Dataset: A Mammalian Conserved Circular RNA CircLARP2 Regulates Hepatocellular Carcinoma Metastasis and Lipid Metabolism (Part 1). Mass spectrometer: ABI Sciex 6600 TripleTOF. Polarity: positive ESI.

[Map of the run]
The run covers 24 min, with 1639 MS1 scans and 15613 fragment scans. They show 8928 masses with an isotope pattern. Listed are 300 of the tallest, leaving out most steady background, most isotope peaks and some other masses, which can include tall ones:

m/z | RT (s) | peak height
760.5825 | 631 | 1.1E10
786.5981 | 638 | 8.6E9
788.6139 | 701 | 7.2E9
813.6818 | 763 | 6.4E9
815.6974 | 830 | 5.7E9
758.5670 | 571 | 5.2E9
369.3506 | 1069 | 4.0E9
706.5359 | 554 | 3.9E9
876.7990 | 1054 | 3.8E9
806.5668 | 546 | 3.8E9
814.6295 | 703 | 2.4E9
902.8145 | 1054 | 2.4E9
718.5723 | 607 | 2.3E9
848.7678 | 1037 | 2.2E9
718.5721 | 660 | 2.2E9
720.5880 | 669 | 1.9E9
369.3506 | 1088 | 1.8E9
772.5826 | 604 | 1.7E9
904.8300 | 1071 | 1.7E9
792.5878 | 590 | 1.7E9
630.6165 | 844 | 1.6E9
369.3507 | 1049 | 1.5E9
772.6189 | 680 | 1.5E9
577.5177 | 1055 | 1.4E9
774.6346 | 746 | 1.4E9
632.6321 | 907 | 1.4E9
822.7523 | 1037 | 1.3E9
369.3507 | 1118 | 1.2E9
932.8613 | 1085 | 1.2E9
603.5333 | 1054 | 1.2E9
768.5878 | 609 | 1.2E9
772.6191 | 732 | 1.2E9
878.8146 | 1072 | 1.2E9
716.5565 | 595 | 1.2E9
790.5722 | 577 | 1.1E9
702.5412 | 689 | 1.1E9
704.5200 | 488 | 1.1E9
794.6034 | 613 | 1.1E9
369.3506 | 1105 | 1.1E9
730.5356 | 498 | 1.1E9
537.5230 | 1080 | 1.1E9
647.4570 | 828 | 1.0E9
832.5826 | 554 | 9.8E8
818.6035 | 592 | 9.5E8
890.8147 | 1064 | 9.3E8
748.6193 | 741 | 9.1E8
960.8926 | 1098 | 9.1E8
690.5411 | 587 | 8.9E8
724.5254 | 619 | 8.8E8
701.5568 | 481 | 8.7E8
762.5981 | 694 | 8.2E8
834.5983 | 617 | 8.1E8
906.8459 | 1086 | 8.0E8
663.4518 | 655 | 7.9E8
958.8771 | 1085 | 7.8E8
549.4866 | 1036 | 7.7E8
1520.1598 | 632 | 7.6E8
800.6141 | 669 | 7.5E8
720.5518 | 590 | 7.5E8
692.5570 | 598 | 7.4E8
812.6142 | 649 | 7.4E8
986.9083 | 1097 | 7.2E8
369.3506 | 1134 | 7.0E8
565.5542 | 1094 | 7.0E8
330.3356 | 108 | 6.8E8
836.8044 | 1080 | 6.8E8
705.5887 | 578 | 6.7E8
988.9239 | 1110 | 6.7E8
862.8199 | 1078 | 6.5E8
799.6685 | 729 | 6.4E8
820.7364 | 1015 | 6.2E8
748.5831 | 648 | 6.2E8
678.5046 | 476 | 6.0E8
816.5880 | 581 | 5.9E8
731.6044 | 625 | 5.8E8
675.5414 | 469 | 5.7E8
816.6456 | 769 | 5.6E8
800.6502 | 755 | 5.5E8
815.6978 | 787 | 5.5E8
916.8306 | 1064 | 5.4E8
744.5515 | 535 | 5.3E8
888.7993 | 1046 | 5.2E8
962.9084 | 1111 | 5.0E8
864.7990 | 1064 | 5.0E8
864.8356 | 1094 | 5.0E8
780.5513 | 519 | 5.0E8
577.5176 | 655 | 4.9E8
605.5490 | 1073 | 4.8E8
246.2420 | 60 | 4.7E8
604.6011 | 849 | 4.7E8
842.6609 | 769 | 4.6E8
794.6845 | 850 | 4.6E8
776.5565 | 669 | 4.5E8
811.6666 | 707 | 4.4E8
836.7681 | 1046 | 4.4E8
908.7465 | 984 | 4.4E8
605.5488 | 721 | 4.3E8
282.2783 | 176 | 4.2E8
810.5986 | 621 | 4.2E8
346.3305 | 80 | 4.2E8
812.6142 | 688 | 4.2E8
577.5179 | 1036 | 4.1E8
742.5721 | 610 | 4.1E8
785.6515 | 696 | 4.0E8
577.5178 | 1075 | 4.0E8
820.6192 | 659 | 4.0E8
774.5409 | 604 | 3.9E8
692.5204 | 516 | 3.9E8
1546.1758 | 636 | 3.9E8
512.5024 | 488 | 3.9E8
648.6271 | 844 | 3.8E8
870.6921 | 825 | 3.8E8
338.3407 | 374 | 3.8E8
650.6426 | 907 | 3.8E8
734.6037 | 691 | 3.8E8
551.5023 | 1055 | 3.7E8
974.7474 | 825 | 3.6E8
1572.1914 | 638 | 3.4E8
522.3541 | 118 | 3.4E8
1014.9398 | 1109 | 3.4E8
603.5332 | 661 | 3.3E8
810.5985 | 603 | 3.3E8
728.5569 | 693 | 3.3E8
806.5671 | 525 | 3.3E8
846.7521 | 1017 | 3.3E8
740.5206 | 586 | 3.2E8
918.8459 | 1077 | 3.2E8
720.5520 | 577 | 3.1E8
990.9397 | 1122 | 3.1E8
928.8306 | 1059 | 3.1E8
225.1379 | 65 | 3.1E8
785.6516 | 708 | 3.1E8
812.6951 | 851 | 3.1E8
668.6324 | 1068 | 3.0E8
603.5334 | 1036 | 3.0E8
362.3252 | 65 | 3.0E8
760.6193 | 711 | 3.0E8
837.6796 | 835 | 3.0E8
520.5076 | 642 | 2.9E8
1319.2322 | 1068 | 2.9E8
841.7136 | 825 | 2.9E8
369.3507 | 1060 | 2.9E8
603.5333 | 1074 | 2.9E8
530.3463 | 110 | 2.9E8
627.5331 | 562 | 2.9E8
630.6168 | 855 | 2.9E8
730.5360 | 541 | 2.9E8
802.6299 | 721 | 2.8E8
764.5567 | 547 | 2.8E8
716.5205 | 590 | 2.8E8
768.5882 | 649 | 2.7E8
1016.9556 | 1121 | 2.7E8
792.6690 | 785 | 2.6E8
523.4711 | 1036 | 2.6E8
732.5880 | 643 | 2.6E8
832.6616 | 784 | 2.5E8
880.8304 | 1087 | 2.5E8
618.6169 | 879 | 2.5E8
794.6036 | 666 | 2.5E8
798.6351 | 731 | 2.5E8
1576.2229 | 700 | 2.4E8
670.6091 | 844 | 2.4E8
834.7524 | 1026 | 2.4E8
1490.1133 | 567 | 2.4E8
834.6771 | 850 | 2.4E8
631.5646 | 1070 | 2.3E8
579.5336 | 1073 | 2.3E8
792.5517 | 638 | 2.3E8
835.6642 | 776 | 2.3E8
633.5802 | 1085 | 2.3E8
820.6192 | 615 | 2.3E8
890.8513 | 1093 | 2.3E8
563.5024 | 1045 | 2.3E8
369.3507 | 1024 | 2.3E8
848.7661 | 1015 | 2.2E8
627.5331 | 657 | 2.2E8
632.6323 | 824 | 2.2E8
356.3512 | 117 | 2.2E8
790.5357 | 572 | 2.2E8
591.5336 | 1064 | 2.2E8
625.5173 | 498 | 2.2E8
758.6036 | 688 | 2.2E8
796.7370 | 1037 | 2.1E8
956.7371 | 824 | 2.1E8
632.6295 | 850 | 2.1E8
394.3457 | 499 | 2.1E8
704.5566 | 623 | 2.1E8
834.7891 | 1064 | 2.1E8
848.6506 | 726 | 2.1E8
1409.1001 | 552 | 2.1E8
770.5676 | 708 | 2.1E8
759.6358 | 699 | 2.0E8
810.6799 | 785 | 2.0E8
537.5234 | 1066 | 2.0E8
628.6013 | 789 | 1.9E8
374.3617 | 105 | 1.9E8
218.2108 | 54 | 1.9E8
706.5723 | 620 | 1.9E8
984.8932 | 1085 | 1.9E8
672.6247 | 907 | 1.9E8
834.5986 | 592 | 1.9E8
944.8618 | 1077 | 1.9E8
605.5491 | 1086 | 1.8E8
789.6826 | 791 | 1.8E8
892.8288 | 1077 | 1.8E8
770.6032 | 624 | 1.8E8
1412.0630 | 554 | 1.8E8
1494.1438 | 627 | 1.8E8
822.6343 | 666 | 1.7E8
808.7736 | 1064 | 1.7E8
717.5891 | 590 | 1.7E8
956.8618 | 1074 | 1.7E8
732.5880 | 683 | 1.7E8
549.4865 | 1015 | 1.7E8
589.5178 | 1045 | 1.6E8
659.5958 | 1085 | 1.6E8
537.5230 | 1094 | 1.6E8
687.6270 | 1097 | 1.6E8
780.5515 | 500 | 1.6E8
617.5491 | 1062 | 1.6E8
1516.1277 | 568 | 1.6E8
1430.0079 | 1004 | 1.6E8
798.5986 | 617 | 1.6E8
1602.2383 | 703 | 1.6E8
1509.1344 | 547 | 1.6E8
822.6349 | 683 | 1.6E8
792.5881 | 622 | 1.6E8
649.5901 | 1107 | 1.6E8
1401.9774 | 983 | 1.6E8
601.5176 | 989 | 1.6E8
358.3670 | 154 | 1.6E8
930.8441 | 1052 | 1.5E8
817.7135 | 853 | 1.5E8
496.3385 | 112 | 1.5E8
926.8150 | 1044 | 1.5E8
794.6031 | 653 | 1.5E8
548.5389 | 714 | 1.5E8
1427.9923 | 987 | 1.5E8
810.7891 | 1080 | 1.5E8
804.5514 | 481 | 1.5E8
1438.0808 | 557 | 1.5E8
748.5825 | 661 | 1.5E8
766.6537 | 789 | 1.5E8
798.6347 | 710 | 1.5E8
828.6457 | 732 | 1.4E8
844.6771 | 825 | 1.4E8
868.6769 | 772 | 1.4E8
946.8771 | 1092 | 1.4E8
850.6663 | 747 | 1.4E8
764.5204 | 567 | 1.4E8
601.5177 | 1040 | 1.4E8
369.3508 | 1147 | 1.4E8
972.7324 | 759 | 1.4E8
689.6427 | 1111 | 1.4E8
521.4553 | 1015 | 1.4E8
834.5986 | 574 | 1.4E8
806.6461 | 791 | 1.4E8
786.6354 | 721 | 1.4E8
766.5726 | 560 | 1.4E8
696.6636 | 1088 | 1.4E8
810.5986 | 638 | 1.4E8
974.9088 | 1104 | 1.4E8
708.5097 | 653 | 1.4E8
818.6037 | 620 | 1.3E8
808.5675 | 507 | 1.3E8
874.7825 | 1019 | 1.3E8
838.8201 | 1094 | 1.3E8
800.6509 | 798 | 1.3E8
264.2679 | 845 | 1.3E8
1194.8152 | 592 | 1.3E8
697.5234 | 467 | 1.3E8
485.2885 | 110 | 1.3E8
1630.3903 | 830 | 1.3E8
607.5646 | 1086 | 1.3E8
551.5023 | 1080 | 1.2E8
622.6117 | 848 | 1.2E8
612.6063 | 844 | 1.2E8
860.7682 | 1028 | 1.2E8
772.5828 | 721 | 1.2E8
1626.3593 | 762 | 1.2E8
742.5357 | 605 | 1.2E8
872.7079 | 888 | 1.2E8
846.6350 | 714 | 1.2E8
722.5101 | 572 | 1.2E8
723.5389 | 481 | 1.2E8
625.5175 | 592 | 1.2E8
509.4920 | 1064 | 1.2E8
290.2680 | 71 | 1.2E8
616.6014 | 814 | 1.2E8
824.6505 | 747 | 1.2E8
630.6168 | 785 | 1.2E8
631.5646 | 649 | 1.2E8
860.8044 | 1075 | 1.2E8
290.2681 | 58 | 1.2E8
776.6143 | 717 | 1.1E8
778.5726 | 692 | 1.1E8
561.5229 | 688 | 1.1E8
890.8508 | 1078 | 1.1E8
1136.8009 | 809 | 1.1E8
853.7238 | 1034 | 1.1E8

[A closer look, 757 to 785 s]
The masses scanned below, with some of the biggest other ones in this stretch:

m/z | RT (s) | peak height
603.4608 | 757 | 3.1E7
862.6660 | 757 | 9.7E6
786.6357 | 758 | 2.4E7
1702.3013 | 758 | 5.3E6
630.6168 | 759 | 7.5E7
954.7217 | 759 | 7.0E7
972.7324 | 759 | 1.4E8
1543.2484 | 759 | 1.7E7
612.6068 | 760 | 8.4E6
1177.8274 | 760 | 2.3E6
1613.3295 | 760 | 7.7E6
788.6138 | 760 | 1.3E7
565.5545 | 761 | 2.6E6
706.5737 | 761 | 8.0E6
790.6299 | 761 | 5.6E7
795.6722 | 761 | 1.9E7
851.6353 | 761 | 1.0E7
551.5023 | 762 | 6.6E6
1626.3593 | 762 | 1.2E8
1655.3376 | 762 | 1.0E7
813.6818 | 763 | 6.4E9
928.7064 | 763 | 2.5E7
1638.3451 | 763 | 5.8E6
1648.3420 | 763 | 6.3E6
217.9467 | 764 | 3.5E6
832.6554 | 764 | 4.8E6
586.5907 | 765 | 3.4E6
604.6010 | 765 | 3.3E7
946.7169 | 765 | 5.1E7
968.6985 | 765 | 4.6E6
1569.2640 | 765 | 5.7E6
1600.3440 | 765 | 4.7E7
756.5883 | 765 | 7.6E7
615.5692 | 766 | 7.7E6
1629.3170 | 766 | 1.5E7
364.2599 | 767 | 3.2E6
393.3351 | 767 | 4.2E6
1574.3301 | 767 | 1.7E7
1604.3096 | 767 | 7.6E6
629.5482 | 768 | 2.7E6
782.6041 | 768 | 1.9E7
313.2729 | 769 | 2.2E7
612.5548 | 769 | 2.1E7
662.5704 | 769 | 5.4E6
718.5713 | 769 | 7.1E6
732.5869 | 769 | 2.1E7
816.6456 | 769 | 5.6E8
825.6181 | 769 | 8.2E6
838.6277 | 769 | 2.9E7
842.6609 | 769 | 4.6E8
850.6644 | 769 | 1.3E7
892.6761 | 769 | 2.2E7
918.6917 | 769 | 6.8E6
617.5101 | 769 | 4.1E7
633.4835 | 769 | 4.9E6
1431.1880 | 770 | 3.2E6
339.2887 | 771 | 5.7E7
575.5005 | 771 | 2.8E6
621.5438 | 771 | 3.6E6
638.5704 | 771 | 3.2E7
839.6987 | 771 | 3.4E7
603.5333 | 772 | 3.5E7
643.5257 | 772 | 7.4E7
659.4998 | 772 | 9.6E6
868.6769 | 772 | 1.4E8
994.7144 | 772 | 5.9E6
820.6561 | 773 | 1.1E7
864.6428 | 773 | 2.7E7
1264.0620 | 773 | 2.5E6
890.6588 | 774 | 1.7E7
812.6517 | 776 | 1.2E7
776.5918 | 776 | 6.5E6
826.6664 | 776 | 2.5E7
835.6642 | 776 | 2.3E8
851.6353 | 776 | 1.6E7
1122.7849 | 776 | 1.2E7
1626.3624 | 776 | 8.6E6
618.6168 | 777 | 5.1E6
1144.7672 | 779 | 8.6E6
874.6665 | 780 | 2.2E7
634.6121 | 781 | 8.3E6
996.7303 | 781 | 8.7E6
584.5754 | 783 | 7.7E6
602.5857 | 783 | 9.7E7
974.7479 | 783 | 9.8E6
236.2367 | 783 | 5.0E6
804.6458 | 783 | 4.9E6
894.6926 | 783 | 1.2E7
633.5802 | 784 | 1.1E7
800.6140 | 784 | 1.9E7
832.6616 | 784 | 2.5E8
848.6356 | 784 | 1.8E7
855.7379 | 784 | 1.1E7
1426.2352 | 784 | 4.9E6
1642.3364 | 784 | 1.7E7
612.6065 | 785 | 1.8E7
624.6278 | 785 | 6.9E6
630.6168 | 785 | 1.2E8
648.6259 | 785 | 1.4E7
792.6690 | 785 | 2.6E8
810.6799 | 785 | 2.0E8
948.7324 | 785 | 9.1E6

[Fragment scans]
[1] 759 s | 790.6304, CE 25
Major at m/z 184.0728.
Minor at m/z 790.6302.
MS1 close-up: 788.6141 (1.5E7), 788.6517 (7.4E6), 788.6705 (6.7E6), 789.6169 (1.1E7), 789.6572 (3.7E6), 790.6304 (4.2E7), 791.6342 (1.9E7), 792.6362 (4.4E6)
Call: Ion formula C44H89NO8P+; adduct and structure open. Class: Glycerophospholipids.
Annotated peaks: 790.6302 precursor; 184.0728 C5H15NO4P+

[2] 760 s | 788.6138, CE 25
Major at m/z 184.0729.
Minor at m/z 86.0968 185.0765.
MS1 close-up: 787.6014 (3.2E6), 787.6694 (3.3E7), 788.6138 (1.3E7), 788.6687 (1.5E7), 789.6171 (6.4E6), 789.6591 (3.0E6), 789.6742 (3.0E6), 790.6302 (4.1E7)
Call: Likely formula C44H86NO8P ([M+H]+, ion C44H87NO8P+). Class: Glycerophospholipids.
Annotated peaks: 184.0729 C5H15NO4P+

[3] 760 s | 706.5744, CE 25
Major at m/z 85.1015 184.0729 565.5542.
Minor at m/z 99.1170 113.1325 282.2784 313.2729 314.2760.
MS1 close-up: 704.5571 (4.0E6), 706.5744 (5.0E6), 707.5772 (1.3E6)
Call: Ion formula C39H81NO7P+; adduct and structure open. Class: Glycerophospholipids.
Annotated peaks: 565.5542 C37H73O3+; 282.2784 C18H36NO+; 184.0729 C5H15NO4P+; 99.1170 C7H15+; 85.1015 C6H13+

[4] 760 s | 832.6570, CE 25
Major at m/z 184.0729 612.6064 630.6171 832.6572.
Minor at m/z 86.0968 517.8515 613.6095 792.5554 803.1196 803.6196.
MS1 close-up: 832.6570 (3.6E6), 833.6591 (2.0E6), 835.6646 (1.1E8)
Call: Tentative composition C50H91NO6P+. This ion alone may not settle the call.
Annotated peaks: 832.6572 precursor; 630.6171 C42H80NO2+; 612.6064 C42H78NO+; 184.0729 C5H15NO4P+; 86.0968 C5H12N+

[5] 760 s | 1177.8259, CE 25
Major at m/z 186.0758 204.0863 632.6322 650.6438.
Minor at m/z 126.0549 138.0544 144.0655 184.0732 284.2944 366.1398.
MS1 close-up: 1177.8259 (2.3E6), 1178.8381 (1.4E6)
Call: Likely formula C62H116N2O18 ([M+H]+, ion C62H117N2O18+). Class: Sphingolipids.
Chance of each structure for C62H116N2O18 [M+H]+: GA2 d18:0/24:1, CCCCCCCCC=CCCCCCCCCCCCCCC(=O)NC(COC1OC(CO)C(OC2OC(CO)C(OC3OC(CO)C(O)C(O)C3NC(C)=O)C(O)C2O)C(O)C1O)C(O)CCCCCCCCCCCCCCC: 0.15; GA2 d20:0/22:1, CCCCCCCCC=CCCCCCCCCCCCC(=O)NC(COC1OC(CO)C(OC2OC(CO)C(OC3OC(CO)C(O)C(O)C3NC(C)=O)C(O)C2O)C(O)C1O)C(O)CCCCCCCCCCCCCCCCC: 0.10; not listed: 0.75
Annotated peaks: 366.1398 C14H24NO10+; 284.2944 C18H38NO+; 204.0863 C8H14NO5+; 186.0758 C8H12NO4+; 144.0655 C6H10NO3+; 138.0544 C7H8NO2+; 126.0549 C6H8NO2+

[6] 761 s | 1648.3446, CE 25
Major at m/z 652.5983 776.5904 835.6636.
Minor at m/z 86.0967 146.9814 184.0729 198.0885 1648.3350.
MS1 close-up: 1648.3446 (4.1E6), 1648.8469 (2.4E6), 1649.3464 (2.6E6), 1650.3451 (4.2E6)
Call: Tentative composition C94H186N4NaO12P2+. This ion alone may not settle the call. Much of the strong signal is not assigned to this ion.

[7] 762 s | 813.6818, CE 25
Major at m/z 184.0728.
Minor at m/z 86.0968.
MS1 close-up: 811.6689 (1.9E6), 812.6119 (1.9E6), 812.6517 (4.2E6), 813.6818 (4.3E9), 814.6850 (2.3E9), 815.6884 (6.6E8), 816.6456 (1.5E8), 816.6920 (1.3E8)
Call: Likely formula C47H93N2O6P ([M+H]+, ion C47H94N2O6P+). Class: Sphingolipids.
Annotated peaks: 184.0728 C5H15NO4P+

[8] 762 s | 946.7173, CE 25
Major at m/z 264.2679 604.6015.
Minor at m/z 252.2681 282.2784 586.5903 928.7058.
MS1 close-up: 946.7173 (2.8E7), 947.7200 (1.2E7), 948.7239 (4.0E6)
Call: Likely formula C52H99NO13 ([M+H]+, ion C52H100NO13+). Class: Sphingolipids.
Annotated peaks: 604.6015 C40H78NO2+; 282.2784 C18H36NO+; 264.2679 C18H34N+; 252.2681 C17H34N+

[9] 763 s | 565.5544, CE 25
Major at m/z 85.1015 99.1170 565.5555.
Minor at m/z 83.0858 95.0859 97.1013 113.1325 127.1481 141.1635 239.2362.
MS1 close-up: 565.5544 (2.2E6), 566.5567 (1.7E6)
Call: Appears at about the same time as scan 3, whose fragments include this mass, so it may be a piece formed before the scan. From this scan alone: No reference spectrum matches. Ranked ion formulas (unconfirmed): C37H73O3+ 0.90. The first would be C37H72O3 as [M+H]+. If C37H73O3+: assigned ions: 239.2362 C16H31O+, 141.1635 C10H21+, 127.1481 C9H19+, 113.1325 C8H17+, 99.1170 C7H15+, 97.1013 C7H13+, 95.0859 C7H11+, 85.1015 C6H13+, 83.0858 C6H11+.

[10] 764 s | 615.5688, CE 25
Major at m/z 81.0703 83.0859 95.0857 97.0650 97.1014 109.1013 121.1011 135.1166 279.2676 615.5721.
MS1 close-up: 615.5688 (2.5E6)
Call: Tentative composition C41H75O3+.
Chance of each structure for C41H74O3 [M+H]+: CCCCCC=CCC=CCCCCCCCCC1(CCCCCCCCC=CCC=CCCCCC)OCC(CCO)O1: 0.41; not listed: 0.59
Annotated peaks: 615.5721 precursor; 279.2676 C19H35O+; 135.1166 C10H15+; 121.1011 C9H13+; 109.1013 C8H13+; 97.1014 C7H13+; 97.0650 C6H9O+; 95.0857 C7H11+; 83.0859 C6H11+; 81.0703 C6H9+

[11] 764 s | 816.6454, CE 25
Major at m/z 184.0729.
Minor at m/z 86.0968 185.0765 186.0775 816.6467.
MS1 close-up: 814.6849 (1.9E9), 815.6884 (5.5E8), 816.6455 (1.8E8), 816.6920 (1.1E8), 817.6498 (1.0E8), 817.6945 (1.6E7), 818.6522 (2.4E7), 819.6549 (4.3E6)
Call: Level 3: PC 38:1 | C46H90NO8P | [M+H]+. Sum composition; the individual chains are not resolved.
Annotated peaks: 816.6467 precursor; 184.0729 C5H15NO4P+

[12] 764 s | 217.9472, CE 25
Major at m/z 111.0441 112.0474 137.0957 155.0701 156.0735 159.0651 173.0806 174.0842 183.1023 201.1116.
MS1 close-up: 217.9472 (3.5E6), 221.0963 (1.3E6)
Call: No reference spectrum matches. No confident formula.

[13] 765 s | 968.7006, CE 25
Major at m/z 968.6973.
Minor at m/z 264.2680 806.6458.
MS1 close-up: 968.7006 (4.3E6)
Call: Appears at about the same time as scan 8, and together they fit one molecule, C52H99NO13, as [M+H]+ there and [M+Na]+ here. Probably Hex2Cer 40:1;O2, C52H99NO13, as [M+Na]+. This ion alone may not settle the call.
Annotated peaks: 968.6973 precursor; 264.2680 C18H34N+

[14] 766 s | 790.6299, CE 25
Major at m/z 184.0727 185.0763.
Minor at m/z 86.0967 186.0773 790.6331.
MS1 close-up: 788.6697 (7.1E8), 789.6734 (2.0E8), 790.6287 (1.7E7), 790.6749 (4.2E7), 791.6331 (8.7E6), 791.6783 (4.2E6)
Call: Ion formula C44H89NO8P+; adduct and structure open. Class: Glycerophospholipids.
Annotated peaks: 790.6331 precursor; 184.0727 C5H15NO4P+

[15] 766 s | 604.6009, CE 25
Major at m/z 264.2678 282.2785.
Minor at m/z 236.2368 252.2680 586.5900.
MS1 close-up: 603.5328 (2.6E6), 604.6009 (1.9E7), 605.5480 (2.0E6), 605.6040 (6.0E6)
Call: Comes out with scan 8, whose fragments include this mass, so it may be a piece formed before the scan. Without that clue: Ion formula C40H78NO2+; adduct and structure open. Class: Sphingolipids.
Annotated peaks: 282.2785 C18H36NO+; 264.2678 C18H34N+; 252.2680 C17H34N+; 236.2368 C16H30N+

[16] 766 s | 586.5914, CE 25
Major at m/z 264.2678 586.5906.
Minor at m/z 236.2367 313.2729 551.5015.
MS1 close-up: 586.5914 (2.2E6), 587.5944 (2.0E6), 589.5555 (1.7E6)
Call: Likely formula C40H79NO3 ([M+H-2H2O]+, ion C40H76NO+). Class: Sphingolipids.
Annotated peaks: 586.5906 precursor; 264.2678 C18H34N+; 236.2367 C16H30N+

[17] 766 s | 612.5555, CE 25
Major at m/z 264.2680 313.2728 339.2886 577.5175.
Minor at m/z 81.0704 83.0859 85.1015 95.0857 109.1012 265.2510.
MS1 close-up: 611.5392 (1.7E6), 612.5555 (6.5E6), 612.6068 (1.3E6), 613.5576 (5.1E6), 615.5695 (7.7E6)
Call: Ion formula C37H74NO5+; adduct and structure open. Class: Glycerolipids.
Annotated peaks: 577.5175 C37H69O4+ loss of H2O + NH3; 339.2886 C21H39O3+; 264.2680 C18H34N+; 109.1012 C8H13+; 95.0857 C7H11+; 85.1015 C6H13+; 83.0859 C6H11+; 81.0704 C6H9+

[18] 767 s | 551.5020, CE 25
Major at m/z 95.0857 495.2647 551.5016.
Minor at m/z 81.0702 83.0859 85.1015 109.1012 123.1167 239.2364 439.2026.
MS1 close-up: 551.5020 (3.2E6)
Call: Ion formula C35H67O4+; adduct and structure open. Class: Glycerolipids.
Annotated peaks: 551.5016 precursor; 239.2364 C16H31O+; 123.1167 C9H15+; 109.1012 C8H13+; 95.0857 C7H11+; 85.1015 C6H13+; 83.0859 C6H11+; 81.0702 C6H9+

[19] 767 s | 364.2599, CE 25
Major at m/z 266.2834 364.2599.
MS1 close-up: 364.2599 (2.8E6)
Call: Tentative composition C18H39NO4P+. Possibly formed in the source.
Annotated peaks: 364.2599 precursor; 266.2834 C18H36N+ loss of H3PO4

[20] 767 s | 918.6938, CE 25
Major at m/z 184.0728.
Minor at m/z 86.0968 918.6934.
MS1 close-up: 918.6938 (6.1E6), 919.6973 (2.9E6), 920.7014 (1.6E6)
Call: Likely formula C54H96NO8P ([M+H]+, ion C54H97NO8P+). Class: Glycerophospholipids.
Annotated peaks: 918.6934 precursor; 184.0728 C5H15NO4P+; 86.0968 C5H12N+

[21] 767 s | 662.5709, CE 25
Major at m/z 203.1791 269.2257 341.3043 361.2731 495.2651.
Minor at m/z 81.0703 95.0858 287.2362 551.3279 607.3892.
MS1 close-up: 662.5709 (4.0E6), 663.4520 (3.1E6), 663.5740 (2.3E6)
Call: Lipid: DG 18:0_20:4 (C41H72O5, [M+NH4]+). Double-bond positions are not determined.
Annotated peaks: 361.2731 C23H37O3+; 341.3043 C21H41O3+; 287.2362 C20H31O+; 269.2257 C20H29+; 203.1791 C15H23+; 95.0858 C7H11+; 81.0703 C6H9+

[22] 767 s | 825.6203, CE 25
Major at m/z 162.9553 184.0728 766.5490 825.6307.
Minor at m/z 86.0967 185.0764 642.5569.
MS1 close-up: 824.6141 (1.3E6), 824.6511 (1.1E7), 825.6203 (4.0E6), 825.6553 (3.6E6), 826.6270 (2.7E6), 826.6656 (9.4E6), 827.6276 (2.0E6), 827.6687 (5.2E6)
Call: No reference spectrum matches. No confident formula. Mass differences fit C3H9N to 766.5490. Low-mass fragments fit 86.0967 C5H12N+.

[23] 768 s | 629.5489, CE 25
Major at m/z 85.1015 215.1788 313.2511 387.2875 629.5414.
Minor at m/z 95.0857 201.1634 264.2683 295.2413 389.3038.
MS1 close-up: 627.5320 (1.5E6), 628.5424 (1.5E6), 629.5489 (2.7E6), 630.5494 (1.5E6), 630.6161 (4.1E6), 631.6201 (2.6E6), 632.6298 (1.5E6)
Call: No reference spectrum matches. No confident formula. Low-mass fragments fit 95.0857 C7H11+, 85.1015 C6H13+.

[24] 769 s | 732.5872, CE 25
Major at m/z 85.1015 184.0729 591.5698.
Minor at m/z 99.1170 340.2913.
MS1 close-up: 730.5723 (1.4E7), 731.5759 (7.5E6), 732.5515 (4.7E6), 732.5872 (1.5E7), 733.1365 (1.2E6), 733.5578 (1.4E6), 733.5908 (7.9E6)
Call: Ion formula C41H83NO7P+; adduct and structure open. Class: Glycerophospholipids.
Annotated peaks: 591.5698 C39H75O3+; 184.0729 C5H15NO4P+; 85.1015 C6H13+

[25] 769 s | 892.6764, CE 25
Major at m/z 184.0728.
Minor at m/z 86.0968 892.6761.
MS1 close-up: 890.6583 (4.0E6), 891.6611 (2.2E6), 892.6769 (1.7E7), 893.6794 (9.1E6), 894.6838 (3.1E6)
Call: Lipid PC 44:5 (C52H94NO8P, [M+H]+); chains and positions are not fixed.
Annotated peaks: 892.6761 precursor; 184.0728 C5H15NO4P+

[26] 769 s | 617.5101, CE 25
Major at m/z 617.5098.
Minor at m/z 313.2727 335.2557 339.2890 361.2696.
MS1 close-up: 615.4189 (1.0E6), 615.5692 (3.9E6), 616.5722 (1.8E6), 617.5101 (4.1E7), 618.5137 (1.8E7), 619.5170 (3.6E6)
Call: Appears at about the same time as scan 17, and the two masses fit one molecule, C37H70O5, as [M+NH4]+ there and [M+Na]+ here. That would make the ion C37H70NaO5+.
Annotated peaks: 617.5098 precursor; 339.2890 C21H39O3+; 335.2557 C19H36NaO3+

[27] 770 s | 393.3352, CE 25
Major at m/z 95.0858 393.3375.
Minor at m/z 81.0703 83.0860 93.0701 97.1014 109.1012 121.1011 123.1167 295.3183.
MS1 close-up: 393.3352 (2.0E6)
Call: Ion formula C25H45O3+; adduct and structure open. Class: Glycerolipids.
Annotated peaks: 393.3375 precursor; 123.1167 C9H15+; 121.1011 C9H13+; 109.1012 C8H13+; 97.1014 C7H13+; 95.0858 C7H11+; 93.0701 C7H9+; 83.0860 C6H11+; 81.0703 C6H9+

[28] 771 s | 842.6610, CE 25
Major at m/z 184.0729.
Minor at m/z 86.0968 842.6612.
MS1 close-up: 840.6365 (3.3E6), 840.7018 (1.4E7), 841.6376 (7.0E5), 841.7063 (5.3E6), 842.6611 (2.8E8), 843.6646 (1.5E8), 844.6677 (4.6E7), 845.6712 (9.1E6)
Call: Likely formula C48H92NO8P ([M+H]+, ion C48H93NO8P+). Class: Glycerophospholipids.
Annotated peaks: 842.6612 precursor; 184.0729 C5H15NO4P+

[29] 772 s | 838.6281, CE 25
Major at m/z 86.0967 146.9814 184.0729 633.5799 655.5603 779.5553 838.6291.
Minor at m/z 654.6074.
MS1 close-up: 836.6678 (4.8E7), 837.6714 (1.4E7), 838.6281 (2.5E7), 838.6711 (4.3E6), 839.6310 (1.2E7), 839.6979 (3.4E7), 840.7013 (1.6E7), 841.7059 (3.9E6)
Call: Appears at about the same time as scan 11, and the two masses fit one molecule, C46H90NO8P, as [M+H]+ there and [M+Na]+ here. Lipid PC 38:1 (C46H90NO8P, [M+Na]+); chains and positions are not fixed. This ion alone may not settle the call.
Annotated peaks: 838.6291 precursor; 779.5553 C43H81NaO8P+ loss of C3H9N; 633.5799 C39H78NaO4+; 146.9814 C2H5NaO4P+; 86.0967 C5H12N+

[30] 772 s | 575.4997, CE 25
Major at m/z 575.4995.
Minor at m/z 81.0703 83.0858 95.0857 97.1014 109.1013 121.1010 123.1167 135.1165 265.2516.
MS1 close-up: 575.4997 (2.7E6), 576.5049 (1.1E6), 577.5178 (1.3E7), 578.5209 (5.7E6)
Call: Level 4: C37H67O4+.
Annotated peaks: 575.4995 precursor; 135.1165 C10H15+; 123.1167 C9H15+; 121.1010 C9H13+; 109.1013 C8H13+; 97.1014 C7H13+; 95.0857 C7H11+; 83.0858 C6H11+; 81.0703 C6H9+

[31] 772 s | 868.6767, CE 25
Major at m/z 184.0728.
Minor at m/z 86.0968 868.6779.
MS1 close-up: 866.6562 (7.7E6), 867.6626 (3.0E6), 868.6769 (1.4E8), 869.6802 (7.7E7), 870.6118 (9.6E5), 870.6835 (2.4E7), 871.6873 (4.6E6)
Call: Lipid PC 42:3 (C50H94NO8P, [M+H]+); chains and positions are not fixed.
Annotated peaks: 868.6779 precursor; 184.0728 C5H15NO4P+

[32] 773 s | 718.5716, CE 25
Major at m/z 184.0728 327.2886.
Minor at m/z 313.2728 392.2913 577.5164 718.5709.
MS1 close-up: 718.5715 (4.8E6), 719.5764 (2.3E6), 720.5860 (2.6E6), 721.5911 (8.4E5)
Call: Lipid: PC O-32:1 (C40H80NO7P, [M+H]+).
Annotated peaks: 718.5709 precursor; 327.2886 C20H39O3+; 184.0728 C5H15NO4P+

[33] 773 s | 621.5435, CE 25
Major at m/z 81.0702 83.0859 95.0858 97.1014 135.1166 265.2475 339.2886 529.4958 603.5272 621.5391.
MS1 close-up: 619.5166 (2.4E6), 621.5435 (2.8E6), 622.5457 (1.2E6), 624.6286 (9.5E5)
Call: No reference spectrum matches. No confident formula. Low-mass fragments fit 135.1166 C10H15+, 97.1014 C7H13+, 95.0858 C7H11+, 83.0859 C6H11+, 81.0702 C6H9+.

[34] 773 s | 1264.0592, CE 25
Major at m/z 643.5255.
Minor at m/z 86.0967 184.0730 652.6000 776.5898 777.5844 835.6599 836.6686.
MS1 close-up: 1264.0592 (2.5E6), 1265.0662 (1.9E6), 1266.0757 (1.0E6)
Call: Tentative composition C78H144NaO10+. This ion alone may not settle the call. Much of the strong signal is not assigned to this ion.

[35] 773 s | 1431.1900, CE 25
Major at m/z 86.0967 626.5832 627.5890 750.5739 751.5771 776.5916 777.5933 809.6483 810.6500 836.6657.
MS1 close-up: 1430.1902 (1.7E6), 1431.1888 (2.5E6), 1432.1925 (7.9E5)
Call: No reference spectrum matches. No confident formula. Low-mass fragments fit 86.0967 C5H12N+.

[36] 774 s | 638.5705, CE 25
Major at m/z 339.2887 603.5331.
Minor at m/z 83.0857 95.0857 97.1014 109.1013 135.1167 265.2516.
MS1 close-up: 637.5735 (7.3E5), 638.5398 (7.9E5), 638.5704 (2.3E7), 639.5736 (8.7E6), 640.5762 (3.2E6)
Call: Fragments are those of a diacylglycerol. Mass fits DG 18:1_18:1, C39H72O5, as [M+NH4]+.
Annotated peaks: 603.5331 C39H71O4+ loss of H2O + NH3; 339.2887 C21H39O3+; 95.0857 C7H11+; 83.0857 C6H11+

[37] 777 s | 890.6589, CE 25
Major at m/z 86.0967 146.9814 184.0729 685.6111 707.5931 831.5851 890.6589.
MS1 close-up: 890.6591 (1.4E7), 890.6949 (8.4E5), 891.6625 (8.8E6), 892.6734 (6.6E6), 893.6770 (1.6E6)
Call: Comes out with scan 31, and together they fit one molecule, C50H94NO8P, as [M+H]+ there and [M+Na]+ here. So this ion is probably C50H94NNaO8P+.
Annotated peaks: 890.6589 precursor; 146.9814 C2H5NaO4P+; 86.0967 C5H12N+

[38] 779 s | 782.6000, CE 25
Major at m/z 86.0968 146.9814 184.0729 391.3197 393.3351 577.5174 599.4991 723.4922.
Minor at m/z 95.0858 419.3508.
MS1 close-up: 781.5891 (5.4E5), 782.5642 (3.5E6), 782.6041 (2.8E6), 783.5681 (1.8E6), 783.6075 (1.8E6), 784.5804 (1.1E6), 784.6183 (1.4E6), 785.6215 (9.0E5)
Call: Tentative composition C45H85NO7P+. The spectrum may be mixed.

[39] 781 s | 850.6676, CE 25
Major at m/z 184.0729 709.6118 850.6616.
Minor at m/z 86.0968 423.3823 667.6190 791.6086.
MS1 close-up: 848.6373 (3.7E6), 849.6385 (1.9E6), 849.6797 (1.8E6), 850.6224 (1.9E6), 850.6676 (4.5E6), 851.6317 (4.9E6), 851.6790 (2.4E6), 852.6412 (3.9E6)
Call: A weak lead: PC O-42:5, C50H92NO7P, [M+H]+.
Annotated peaks: 850.6616 precursor; 667.6190 C49H79+; 423.3823 C27H51O3+; 184.0729 C5H15NO4P+; 86.0968 C5H12N+

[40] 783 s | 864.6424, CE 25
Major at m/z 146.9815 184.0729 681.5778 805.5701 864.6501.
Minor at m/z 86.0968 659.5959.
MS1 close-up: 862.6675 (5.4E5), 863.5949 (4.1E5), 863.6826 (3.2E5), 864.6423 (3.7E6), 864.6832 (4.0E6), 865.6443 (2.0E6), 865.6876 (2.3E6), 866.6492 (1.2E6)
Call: Tentative composition C48H92NNaO8P+. Class: Glycerophospholipids. This scan alone may not settle the call. The spectrum may be mixed.
Annotated peaks: 864.6501 precursor; 805.5701 C45H83NaO8P+ loss of C3H9N; 146.9815 C2H5NaO4P+; 86.0968 C5H12N+

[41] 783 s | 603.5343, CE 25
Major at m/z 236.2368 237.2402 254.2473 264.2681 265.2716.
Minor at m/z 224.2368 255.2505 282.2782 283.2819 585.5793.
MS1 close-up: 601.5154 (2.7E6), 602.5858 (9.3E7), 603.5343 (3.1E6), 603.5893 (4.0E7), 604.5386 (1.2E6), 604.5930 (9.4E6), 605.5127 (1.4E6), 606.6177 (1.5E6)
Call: Ion formula C39H71O4+; adduct and structure open. This scan alone may not settle the call. Much of the strong signal is not assigned to this ion. The spectrum may be mixed.

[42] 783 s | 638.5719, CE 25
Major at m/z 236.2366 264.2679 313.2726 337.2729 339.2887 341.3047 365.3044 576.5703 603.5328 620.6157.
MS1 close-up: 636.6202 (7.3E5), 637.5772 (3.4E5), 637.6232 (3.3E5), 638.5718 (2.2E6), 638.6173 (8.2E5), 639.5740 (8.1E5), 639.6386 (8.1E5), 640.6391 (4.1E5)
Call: Ion formula C39H76NO5+; adduct and structure open. Class: Glycerolipids.
Annotated peaks: 576.5703 C38H74NO2+ loss of CH2O3; 365.3044 C23H41O3+; 341.3047 C21H41O3+; 339.2887 C21H39O3+; 337.2729 C21H37O3+; 264.2679 C18H34N+; 236.2366 C16H30N+

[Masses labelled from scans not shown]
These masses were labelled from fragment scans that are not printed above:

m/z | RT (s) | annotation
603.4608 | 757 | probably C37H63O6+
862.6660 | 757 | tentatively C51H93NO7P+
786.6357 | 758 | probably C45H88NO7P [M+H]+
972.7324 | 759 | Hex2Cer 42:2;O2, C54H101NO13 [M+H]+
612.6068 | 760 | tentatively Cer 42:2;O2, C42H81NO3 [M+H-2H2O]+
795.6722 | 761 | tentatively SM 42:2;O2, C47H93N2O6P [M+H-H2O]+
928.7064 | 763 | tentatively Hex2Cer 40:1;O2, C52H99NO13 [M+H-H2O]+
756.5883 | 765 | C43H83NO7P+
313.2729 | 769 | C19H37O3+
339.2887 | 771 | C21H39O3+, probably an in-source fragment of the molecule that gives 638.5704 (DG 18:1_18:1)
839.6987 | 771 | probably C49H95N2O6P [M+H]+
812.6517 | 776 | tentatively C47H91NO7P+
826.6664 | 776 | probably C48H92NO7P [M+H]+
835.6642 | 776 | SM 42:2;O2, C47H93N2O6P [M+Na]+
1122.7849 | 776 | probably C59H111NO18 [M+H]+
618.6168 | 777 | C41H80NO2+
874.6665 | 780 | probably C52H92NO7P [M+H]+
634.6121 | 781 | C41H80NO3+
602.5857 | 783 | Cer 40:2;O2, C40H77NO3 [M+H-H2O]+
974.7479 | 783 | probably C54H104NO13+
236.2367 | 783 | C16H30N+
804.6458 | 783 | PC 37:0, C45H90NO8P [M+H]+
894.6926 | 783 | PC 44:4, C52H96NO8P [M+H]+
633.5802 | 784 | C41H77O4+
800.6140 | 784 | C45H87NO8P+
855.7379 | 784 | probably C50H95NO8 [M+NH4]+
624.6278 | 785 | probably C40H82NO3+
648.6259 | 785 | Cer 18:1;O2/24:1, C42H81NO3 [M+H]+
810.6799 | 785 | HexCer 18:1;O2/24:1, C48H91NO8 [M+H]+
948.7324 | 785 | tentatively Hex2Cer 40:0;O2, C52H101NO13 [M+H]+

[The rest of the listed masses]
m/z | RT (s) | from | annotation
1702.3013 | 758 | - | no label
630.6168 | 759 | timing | probably [M+H-H2O]+ of the molecule that gives 612.6068 (tentatively Cer 42:2;O2)
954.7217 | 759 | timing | probably [M+H-H2O]+ of the molecule that gives 972.7324 (Hex2Cer 42:2;O2)
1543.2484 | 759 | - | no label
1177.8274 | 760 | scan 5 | probably C62H116N2O18 [M+H]+
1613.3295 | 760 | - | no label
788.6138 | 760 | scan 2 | probably C44H86NO8P [M+H]+
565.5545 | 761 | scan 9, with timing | probably an in-source fragment of the molecule that gives 706.5737 (C39H81NO7P+)
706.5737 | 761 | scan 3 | C39H81NO7P+
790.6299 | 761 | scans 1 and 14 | C44H89NO8P+
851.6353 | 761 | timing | probably [M+K]+ of the molecule that gives 813.6818 (C47H93N2O6P)
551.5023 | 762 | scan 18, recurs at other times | C35H67O4+ (perhaps background, or a peak's tail)
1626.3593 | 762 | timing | probably [2M+H]+ of the molecule that gives 813.6818 (C47H93N2O6P)
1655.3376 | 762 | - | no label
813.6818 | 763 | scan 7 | probably C47H93N2O6P [M+H]+
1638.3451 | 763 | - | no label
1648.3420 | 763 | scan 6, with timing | probably [2M+Na]+ of the molecule that gives 795.6722 (tentatively SM 42:2;O2)
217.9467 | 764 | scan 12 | no label
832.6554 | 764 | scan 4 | tentatively C50H91NO6P+
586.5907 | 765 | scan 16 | probably C40H79NO3 [M+H-2H2O]+
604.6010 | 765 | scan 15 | C40H78NO2+
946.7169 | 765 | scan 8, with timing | probably [M+H]+ of the molecule that gives 968.6985 (likely Hex2Cer 40:1;O2)
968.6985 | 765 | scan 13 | likely Hex2Cer 40:1;O2, C52H99NO13 [M+Na]+
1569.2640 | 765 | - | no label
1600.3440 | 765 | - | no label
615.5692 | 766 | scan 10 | tentatively C41H75O3+
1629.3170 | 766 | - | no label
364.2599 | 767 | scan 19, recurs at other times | tentatively C18H39NO4P+ (perhaps background, or a peak's tail)
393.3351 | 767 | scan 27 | C25H45O3+
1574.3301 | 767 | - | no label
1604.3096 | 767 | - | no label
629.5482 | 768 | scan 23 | no label
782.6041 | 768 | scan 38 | tentatively C45H85NO7P+ (the spectrum may be mixed)
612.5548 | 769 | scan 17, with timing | probably [M+NH4]+ of the molecule that gives 617.5101 (tentatively C37H70O5)
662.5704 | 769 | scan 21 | DG 18:0_20:4, C41H72O5 [M+NH4]+
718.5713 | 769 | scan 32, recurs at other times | PC O-32:1, C40H80NO7P [M+H]+ (perhaps background, or a peak's tail)
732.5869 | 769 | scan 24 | C41H83NO7P+
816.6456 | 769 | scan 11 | PC 38:1, C46H90NO8P [M+H]+
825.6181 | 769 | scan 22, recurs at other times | no label (perhaps background, or a peak's tail)
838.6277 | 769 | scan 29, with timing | probably [M+Na]+ of the molecule that gives 816.6456 (PC 38:1)
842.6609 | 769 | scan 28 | probably C48H92NO8P [M+H]+
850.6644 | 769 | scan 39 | tentatively PC O-42:5, C50H92NO7P [M+H]+
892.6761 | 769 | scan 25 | PC 44:5, C52H94NO8P [M+H]+
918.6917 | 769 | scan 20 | probably C54H96NO8P [M+H]+
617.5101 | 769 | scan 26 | tentatively C37H70NaO5+, which with 612.5548 and 633.4835 fits [M+Na]+ of C37H70O5
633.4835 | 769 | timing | probably [M+K]+ of the molecule that gives 617.5101 (tentatively C37H70O5)
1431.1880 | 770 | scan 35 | no label
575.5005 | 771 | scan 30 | C37H67O4+
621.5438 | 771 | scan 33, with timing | probably [M+H]+ of the molecule that gives 638.5704 (DG 18:1_18:1)
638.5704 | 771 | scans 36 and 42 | DG 18:1_18:1, C39H72O5 [M+NH4]+
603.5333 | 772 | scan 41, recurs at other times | probably C39H71O4+ (the spectrum may be mixed) (perhaps background, or a peak's tail)
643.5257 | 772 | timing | probably [M+Na]+ of the molecule that gives 638.5704 (DG 18:1_18:1)
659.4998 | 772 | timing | probably [M+K]+ of the molecule that gives 638.5704 (DG 18:1_18:1)
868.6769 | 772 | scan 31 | PC 42:3, C50H94NO8P [M+H]+
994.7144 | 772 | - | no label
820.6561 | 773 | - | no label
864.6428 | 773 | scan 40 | tentatively C48H92NNaO8P+ (the spectrum may be mixed)
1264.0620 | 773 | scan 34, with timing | probably [2M+Na]+ of the molecule that gives 638.5704 (DG 18:1_18:1)
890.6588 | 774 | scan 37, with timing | probably [M+Na]+ of the molecule that gives 868.6769 (PC 42:3)
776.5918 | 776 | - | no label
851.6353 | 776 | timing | probably [M+K]+ of the molecule that gives 835.6642 (SM 42:2;O2)
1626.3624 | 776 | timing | probably [2M+H]+ of the molecule that gives 835.6642 (SM 42:2;O2)
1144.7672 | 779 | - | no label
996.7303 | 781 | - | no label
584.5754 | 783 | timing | probably [M+H-2H2O]+ of the molecule that gives 602.5857 (Cer 40:2;O2)
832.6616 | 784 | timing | probably [M+Na]+ of the molecule that gives 810.6799 (HexCer 18:1;O2/24:1)
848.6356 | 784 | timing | probably [M+K]+ of the molecule that gives 810.6799 (HexCer 18:1;O2/24:1)
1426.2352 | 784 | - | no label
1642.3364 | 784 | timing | probably [2M+Na]+ of the molecule that gives 810.6799 (HexCer 18:1;O2/24:1)
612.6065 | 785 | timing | probably [M+H-2H2O]+ of the molecule that gives 648.6259 (Cer 18:1;O2/24:1)
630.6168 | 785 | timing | probably [M+H-H2O]+ of the molecule that gives 648.6259 (Cer 18:1;O2/24:1)
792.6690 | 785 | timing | probably [M+H-H2O]+ of the molecule that gives 810.6799 (HexCer 18:1;O2/24:1)

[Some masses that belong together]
- At 759 s, 2 masses probably come from one molecule, Hex2Cer 42:2;O2 (C54H101NO13): 972.7324 [M+H]+ and 954.7217 [M+H-H2O]+.
- At 760 s, 2 masses probably come from one molecule, tentatively Cer 42:2;O2 (C42H81NO3): 612.6068 [M+H-2H2O]+ and 630.6168 [M+H-H2O]+.
- At 761 s, 2 masses probably come from one molecule, tentatively SM 42:2;O2 (C47H93N2O6P): 795.6722 [M+H-H2O]+ and 1648.3420 [2M+Na]+.
- At 763 s, 3 masses probably come from one molecule, C47H93N2O6P: 813.6818 [M+H]+, 851.6353 [M+K]+ and 1626.3593 [2M+H]+.
- At 765 s, 2 masses probably come from one molecule, likely Hex2Cer 40:1;O2 (C52H99NO13): 968.6985 [M+Na]+ and 946.7169 [M+H]+.
- At 769 s, 2 masses probably come from one molecule, PC 38:1 (C46H90NO8P): 816.6456 [M+H]+ and 838.6277 [M+Na]+.
- At 769 s, 3 masses probably come from one molecule, C37H70O5: 617.5101 [M+Na]+, 612.5548 [M+NH4]+ and 633.4835 [M+K]+.
- At 771 s, 6 masses probably come from one molecule, DG 18:1_18:1 (C39H72O5): 638.5704 [M+NH4]+, 621.5438 [M+H]+, 643.5257 [M+Na]+, 659.4998 [M+K]+, 1264.0620 [2M+Na]+ and 339.2887 fragment.
- At 772 s, 2 masses probably come from one molecule, PC 42:3 (C50H94NO8P): 868.6769 [M+H]+ and 890.6588 [M+Na]+.
- At 776 s, 3 masses probably come from one molecule, SM 42:2;O2 (C47H93N2O6P): 835.6642 [M+Na]+, 851.6353 [M+K]+ and 1626.3624 [2M+H]+.
- At 783 s, 2 masses probably come from one molecule, Cer 40:2;O2 (C40H77NO3): 602.5857 [M+H-H2O]+ and 584.5754 [M+H-2H2O]+.
- At 785 s, 5 masses probably come from one molecule, HexCer 18:1;O2/24:1 (C48H91NO8): 810.6799 [M+H]+, 832.6616 [M+Na]+, 848.6356 [M+K]+, 792.6690 [M+H-H2O]+ and 1642.3364 [2M+Na]+.
- At 785 s, 3 masses probably come from one molecule, Cer 18:1;O2/24:1 (C42H81NO3): 648.6259 [M+H]+, 630.6168 [M+H-H2O]+ and 612.6065 [M+H-2H2O]+.